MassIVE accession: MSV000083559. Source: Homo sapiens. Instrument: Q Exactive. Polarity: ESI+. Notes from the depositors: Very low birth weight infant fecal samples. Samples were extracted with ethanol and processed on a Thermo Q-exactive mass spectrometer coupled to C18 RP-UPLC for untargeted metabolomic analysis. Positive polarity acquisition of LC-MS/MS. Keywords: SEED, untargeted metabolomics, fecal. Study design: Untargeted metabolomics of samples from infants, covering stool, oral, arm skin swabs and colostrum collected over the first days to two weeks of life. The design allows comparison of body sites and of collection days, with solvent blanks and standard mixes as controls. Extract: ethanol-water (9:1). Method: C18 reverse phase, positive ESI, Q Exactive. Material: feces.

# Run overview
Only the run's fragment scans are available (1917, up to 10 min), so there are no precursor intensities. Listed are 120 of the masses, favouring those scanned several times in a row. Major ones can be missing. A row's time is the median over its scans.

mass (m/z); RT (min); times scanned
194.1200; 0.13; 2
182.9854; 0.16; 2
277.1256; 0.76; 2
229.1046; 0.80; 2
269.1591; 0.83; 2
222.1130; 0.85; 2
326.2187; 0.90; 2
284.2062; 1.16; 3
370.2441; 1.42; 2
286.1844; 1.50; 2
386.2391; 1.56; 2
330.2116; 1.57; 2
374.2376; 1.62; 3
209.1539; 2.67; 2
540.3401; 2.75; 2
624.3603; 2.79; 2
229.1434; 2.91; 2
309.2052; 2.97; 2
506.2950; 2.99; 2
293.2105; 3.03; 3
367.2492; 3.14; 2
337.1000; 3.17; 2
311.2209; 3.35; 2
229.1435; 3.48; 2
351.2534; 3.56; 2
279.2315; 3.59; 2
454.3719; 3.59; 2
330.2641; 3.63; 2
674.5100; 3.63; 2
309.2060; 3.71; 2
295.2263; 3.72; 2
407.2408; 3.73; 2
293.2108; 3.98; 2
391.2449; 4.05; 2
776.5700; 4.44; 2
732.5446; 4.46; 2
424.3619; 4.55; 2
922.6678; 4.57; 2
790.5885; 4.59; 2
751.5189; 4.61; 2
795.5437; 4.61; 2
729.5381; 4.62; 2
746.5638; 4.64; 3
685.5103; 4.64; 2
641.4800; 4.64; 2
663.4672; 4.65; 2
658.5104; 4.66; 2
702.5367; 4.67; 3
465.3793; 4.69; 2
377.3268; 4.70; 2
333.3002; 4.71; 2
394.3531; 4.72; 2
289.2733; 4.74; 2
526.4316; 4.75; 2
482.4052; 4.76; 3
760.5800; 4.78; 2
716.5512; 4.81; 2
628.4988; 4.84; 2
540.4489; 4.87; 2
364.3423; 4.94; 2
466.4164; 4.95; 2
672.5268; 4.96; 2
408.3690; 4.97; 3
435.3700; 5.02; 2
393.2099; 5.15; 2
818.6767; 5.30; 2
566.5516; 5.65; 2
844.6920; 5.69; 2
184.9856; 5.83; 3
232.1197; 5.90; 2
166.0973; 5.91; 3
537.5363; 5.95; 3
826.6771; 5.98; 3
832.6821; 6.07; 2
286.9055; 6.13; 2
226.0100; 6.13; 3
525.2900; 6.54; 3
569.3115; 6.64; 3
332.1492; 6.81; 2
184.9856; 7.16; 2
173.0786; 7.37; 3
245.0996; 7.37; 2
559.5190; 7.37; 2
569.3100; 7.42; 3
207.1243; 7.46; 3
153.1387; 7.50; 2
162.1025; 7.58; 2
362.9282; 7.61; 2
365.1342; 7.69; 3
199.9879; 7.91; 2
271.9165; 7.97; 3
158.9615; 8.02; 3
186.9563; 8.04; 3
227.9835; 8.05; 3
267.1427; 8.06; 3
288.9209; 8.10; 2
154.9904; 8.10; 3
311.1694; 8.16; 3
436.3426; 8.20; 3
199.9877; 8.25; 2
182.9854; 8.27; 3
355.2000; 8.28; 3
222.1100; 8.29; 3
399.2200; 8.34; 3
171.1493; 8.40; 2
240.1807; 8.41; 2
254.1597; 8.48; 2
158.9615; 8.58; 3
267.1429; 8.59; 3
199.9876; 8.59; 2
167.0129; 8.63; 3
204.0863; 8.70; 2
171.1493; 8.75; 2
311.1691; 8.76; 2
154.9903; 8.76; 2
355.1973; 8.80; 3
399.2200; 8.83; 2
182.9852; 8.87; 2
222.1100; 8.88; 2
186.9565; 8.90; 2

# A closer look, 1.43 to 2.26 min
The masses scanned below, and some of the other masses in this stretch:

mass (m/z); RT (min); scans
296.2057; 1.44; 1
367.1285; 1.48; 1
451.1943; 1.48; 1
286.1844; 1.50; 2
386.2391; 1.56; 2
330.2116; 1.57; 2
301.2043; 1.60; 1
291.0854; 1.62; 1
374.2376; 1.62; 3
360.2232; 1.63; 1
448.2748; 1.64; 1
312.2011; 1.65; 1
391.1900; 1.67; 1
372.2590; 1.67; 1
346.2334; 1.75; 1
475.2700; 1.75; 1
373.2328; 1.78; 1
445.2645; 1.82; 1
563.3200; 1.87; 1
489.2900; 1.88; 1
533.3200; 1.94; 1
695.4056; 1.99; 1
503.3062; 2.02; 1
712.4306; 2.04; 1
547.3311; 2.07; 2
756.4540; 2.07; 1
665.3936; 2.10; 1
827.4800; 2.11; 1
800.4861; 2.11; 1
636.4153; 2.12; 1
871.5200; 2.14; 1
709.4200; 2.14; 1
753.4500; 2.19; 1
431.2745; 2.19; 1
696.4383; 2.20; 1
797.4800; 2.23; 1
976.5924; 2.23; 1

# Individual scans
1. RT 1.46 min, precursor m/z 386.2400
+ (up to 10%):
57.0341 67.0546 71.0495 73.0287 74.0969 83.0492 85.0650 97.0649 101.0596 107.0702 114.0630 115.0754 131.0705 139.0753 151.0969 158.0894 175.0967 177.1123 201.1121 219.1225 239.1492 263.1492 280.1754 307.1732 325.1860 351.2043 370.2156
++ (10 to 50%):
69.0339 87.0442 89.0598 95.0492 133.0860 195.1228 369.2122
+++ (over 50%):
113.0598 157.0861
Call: Best ion formula, uncertain: C16H36NO9+. Another ion of the same compound would help confirm this. Confidence 0.54.
Fragment ions: 67.0546 = C5H7+; 69.0339 = C4H5O+; 71.0495 = C4H7O+; 73.0287 = C3H5O2+; 83.0492 = C5H7O+; 85.0650 = C5H9O+; 87.0442 = C4H7O2+; 89.0598 = C4H9O2+; 95.0492 = C6H7O+; 97.0649 = C6H9O+; 107.0702 = C4H11O3+; 113.0598 = C6H9O2+; 115.0754 = C6H11O2+; 131.0705 = C6H11O3+; 139.0753 = C8H11O2+; 151.0969 = C6H15O4+; 157.0861 = C8H13O3+; 195.1228 = C8H19O5+; 239.1492 = C10H23O6+; 369.2122 = C16H33O9+

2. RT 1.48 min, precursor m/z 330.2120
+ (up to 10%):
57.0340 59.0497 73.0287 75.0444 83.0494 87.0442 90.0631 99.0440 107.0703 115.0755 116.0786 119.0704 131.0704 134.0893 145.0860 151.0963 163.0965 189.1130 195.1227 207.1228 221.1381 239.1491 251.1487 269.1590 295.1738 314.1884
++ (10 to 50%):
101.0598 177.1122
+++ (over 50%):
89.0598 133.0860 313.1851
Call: Likely formula C13H28O8 ([M+NH4]+, ion C13H32NO8+). Confidence 0.97.
Candidates for C13H28O8 [M+NH4]+, with the chance of each: OCCOCCOCCOCC(O)COCCOCCO (in silico) (7%); OCCOCCOCCOCCOCC(O)COCCO (in silico) (4%); pentaerythritol ethoxylate (3/4 EO/OH), OCCOCC(COCCO)(COCCO)COCCO (3%); none of these (86%)
Fragment ions: 57.0340 = C3H5O+; 75.0444 = C3H7O2+; 87.0442 = C4H7O2+; 89.0598 = C4H9O2+; 101.0598 = C5H9O2+; 107.0703 = C4H11O3+; 119.0704 = C5H11O3+; 145.0860 = C7H13O3+; 151.0963 = C6H15O4+; 163.0965 = C7H15O4+; 239.1491 = C10H23O6+; 313.1851 = C13H29O8+

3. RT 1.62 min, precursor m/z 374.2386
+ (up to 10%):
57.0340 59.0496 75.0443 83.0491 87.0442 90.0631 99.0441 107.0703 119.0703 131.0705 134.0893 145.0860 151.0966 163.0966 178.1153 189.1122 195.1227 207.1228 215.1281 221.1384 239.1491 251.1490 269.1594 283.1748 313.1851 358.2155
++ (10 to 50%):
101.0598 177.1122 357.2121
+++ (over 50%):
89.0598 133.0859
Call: Tentatively 1,3-bis[2-[2-(2-hydroxyethoxy)ethoxy]ethoxy]propan-2-ol, OCCOCCOCCOCC(O)COCCOCCOCCO or a related isomer (C15H32O9, [M+NH4]+). Confidence 0.50.
Candidates for C15H32O9 [M+NH4]+, with the chance of each: 1,3-bis[2-[2-(2-hydroxyethoxy)ethoxy]ethoxy]propan-2-ol, OCCOCCOCCOCC(O)COCCOCCOCCO (32%); OCCOCCOCC(COCCOCCO)OCCOCCO (7%); OCCOCCOCCOCCOCCOCCOCC(O)CO (4%); none of these (57%)
Fragment ions: 57.0340 = C3H5O+; 87.0442 = C4H7O2+; 89.0598 = C4H9O2+; 101.0598 = C5H9O2+; 107.0703 = C4H11O3+; 119.0703 = C5H11O3+; 145.0860 = C7H13O3+; 163.0966 = C7H15O4+; 195.1227 = C8H19O5+; 239.1491 = C10H23O6+; 357.2121 = C15H33O9+

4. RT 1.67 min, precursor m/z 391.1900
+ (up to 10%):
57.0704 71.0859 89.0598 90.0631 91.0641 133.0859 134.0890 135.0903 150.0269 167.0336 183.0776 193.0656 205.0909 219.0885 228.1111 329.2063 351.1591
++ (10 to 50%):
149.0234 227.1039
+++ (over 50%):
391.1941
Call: Low-mass fragments fit 89.0598 C4H9O2+, 71.0859 C5H11+, 57.0704 C4H9+. Commonly read as 89.0598 (polyethylene glycol unit), though other structures fit. Formula candidates: C17H31N2O6S+, score 0.20.

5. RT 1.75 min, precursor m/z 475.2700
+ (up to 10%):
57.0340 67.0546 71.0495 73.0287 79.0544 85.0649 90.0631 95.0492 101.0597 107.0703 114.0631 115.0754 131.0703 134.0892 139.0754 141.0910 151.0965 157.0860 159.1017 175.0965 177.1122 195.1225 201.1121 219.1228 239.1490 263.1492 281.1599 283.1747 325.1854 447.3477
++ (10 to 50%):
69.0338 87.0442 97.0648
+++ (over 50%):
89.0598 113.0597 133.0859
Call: Formula candidates: C27H39O7+, score 0.86. Assuming C27H39O7+: assigned product ions: 239.1490 C10H23O6+, 201.1121 C10H17O4+, 195.1225 C8H19O5+, 175.0965 C8H15O4+, 157.0860 C8H13O3+, 151.0965 C6H15O4+, 131.0703 C6H11O3+, 113.0597 C6H9O2+, 107.0703 C4H11O3+, 101.0597 C5H9O2+, 97.0648 C6H9O+, 95.0492 C6H7O+, 87.0442 C4H7O2+, 73.0287 C3H5O2+, 71.0495 C4H7O+, 69.0338 C4H5O+.

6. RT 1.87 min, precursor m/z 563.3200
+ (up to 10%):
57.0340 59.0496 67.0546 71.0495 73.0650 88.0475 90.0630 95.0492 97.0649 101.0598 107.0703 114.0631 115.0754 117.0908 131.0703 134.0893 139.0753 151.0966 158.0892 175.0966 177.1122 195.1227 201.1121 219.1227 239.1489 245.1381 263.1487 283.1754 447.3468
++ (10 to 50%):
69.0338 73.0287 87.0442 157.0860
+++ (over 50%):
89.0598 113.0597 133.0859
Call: Best ion formula, uncertain: C31H47O9+. Confidence 0.58.
Candidates for C31H46O9 [M+H]+, with the chance of each: oleandrigenin monodigitoxoside, CC(=O)OC1CC2(O)C3CCC4CC(OC5CC(O)C(O)C(C)O5)CCC4(C)C3CCC2(C)C1C1=CC(=O)OC1 (38%); none of these (62%)
Fragment ions: 69.0338 = C4H5O+; 73.0287 = C3H5O2+; 87.0442 = C4H7O2+; 95.0492 = C6H7O+; 97.0649 = C6H9O+; 107.0703 = C4H11O3+; 113.0597 = C6H9O2+; 131.0703 = C6H11O3+; 151.0966 = C6H15O4+; 157.0860 = C8H13O3+; 175.0966 = C8H15O4+; 201.1121 = C10H17O4+

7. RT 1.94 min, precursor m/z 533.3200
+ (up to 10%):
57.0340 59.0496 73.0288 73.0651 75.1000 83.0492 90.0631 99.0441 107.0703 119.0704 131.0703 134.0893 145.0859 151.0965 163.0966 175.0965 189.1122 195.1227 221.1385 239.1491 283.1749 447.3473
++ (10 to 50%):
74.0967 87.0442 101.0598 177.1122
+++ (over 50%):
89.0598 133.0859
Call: Tentatively OCCOCCOCCOCC(COCCOCCO)(COCCOCCO)COCCOCCO or a related isomer (C23H48O13, [M+H]+). Confidence 0.50.
Fragment ions: 57.0340 = C3H5O+; 87.0442 = C4H7O2+; 89.0598 = C4H9O2+; 101.0598 = C5H9O2+; 145.0859 = C7H13O3+

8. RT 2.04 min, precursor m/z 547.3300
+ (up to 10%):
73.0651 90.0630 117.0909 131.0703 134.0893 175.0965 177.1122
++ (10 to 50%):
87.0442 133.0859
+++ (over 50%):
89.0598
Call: Likely dodecaethylene glycol, OCCOCCOCCOCCOCCOCCOCCOCCOCCOCCOCCOCCO (C24H50O13, [M+H]+). Confidence 0.84.
Candidates for C24H50O13 [M+H]+, with the chance of each: dodecaethylene glycol, OCCOCCOCCOCCOCCOCCOCCOCCOCCOCCOCCOCCO (84%); none of these (16%)
Fragment ions: 87.0442 = C4H7O2+; 89.0598 = C4H9O2+ from *CCOCCO

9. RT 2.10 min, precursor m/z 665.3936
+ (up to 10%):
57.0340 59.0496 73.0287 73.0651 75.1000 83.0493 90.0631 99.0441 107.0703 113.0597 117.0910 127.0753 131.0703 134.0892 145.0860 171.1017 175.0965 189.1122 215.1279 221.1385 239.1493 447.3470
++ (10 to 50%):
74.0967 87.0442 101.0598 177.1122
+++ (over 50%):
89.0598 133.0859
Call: Best ion formula, uncertain: C29H61O16+. Confidence 0.56.
Candidates for C29H60O16 [M+H]+, with the chance of each: OCCOCCOCCOCCOCCOCCOCCOCC(O)COCCOCCOCCOCCOCCOCCO (in silico) (5%); OCCOCCOCCOCCOCCOCCOCCOCCOCCOCCOCCOCCOCCOCC(O)CO (in silico) (3%); OCCOCCOCCOCCOCCOCCOCCOCOCCOCCOCCOCCOCCOCCOCCO (in silico) (3%); none of these (89%)
Fragment ions: 87.0442 = C4H7O2+; 89.0598 = C4H9O2+; 101.0598 = C5H9O2+; 145.0860 = C7H13O3+

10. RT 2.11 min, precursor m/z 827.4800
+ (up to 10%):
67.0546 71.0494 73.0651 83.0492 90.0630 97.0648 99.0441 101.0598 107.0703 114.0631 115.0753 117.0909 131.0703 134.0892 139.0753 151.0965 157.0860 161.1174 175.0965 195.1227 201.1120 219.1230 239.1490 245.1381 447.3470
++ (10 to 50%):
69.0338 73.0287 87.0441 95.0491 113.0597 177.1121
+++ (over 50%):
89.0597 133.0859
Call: Low-mass fragments fit 89.0597 C4H9O2+, 87.0441 C4H7O2+, 73.0287 C3H5O2+. Commonly read as 89.0597 (polyethylene glycol unit), though other structures fit.

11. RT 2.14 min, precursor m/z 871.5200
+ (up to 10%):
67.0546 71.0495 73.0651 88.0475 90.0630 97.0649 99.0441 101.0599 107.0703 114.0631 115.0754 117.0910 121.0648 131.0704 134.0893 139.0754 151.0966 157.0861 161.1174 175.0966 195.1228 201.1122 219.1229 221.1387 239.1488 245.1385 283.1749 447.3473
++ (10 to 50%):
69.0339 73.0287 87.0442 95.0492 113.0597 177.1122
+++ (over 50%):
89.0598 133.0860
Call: Low-mass fragments fit 89.0598 C4H9O2+, 87.0442 C4H7O2+, 73.0287 C3H5O2+. Commonly read as 89.0598 (polyethylene glycol unit), though other structures fit.

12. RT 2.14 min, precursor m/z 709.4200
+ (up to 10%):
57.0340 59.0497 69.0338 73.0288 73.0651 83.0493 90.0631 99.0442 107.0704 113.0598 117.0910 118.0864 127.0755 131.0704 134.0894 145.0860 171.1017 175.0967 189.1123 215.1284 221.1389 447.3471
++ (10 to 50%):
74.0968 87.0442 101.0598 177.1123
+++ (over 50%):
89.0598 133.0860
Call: Low-mass fragments fit 89.0598 C4H9O2+, 87.0442 C4H7O2+, 74.0968 C4H12N+. Commonly read as 89.0598 (polyethylene glycol unit), though other structures fit.

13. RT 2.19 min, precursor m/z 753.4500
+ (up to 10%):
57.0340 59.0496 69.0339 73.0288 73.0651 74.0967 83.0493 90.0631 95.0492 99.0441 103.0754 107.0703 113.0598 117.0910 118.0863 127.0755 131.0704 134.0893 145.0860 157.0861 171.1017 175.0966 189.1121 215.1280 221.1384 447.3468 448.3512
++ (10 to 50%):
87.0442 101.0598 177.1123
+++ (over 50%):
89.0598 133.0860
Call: Best ion formula, uncertain: C33H69O18+. Confidence 0.58.
Fragment ions: 87.0442 = C4H7O2+; 89.0598 = C4H9O2+; 101.0598 = C5H9O2+; 131.0704 = C6H11O3+; 145.0860 = C7H13O3+

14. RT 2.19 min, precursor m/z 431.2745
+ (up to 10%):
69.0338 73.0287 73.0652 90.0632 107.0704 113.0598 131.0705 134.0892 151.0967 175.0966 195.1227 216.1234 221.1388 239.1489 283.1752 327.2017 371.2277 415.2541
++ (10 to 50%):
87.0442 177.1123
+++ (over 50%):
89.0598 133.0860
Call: Low-mass fragments fit 89.0598 C4H9O2+, 87.0442 C4H7O2+. Commonly read as 89.0598 (polyethylene glycol unit), though other structures fit. Formula candidates: C21H39N2O7+, score 0.21.

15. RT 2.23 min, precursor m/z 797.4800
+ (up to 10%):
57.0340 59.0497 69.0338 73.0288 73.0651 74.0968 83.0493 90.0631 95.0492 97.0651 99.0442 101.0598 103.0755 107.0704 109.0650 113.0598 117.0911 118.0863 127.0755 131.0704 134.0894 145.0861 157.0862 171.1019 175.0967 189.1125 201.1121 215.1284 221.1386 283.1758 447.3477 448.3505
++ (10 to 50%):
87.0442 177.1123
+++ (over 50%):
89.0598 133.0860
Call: Best ion formula, uncertain: C35H73O19+. Confidence 0.69.
Fragment ions: 73.0288 = C3H5O2+; 87.0442 = C4H7O2+; 89.0598 = C4H9O2+; 101.0598 = C5H9O2+; 113.0598 = C6H9O2+; 131.0704 = C6H11O3+; 145.0861 = C7H13O3+

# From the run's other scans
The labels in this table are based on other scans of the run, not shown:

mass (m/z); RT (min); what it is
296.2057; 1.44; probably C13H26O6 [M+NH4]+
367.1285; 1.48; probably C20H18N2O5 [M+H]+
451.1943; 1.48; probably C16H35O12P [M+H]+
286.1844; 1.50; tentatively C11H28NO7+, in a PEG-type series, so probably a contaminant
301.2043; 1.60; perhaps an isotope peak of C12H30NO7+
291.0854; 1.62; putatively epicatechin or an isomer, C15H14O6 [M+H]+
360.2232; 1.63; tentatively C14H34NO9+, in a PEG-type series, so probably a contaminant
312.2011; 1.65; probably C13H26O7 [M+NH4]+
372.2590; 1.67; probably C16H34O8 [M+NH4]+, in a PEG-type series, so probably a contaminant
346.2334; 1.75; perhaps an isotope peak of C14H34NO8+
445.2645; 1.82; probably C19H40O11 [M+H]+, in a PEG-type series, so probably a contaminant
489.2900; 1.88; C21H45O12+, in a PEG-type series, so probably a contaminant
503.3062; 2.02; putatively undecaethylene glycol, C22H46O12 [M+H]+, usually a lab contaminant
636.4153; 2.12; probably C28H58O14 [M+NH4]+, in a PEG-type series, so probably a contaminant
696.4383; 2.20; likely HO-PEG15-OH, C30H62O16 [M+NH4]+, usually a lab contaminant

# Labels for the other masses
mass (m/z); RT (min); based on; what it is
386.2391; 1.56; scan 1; tentatively C16H36NO9+
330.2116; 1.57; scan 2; probably C13H28O8 [M+NH4]+, in a PEG-type series, so probably a contaminant
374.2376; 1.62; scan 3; tentatively 1,3-bis[2-[2-(2-hydroxyethoxy)ethoxy]ethoxy]propan-2-ol or an isomer, C15H32O9 [M+NH4]+, usually a lab contaminant
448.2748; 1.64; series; likely an ethoxylated polymer, in a series with steps of C2H4O
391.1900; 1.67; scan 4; unknown
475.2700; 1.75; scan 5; unknown
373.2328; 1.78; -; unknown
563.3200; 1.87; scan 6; tentatively C31H47O9+
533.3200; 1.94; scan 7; tentatively OCCOCCOCCOCC(COCCOCCO)(COCCOCCO)COCCOCCO or an isomer, C23H48O13 [M+H]+, usually a lab contaminant
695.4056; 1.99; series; likely an ethoxylated polymer, in a series with steps of C2H4O
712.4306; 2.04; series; likely an ethoxylated polymer, in a series with steps of C2H4O
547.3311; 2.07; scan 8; likely dodecaethylene glycol, C24H50O13 [M+H]+, usually a lab contaminant
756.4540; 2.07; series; likely an ethoxylated polymer, in a series with steps of C2H4O
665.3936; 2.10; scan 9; tentatively C29H61O16+
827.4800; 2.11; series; likely an ethoxylated polymer, in a series with steps of C2H4O
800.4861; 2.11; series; likely an ethoxylated polymer, in a series with steps of C2H4O
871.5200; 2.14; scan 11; unknown
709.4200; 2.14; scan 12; unknown
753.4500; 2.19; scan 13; tentatively C33H69O18+
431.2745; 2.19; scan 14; unknown
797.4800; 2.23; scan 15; tentatively C35H73O19+
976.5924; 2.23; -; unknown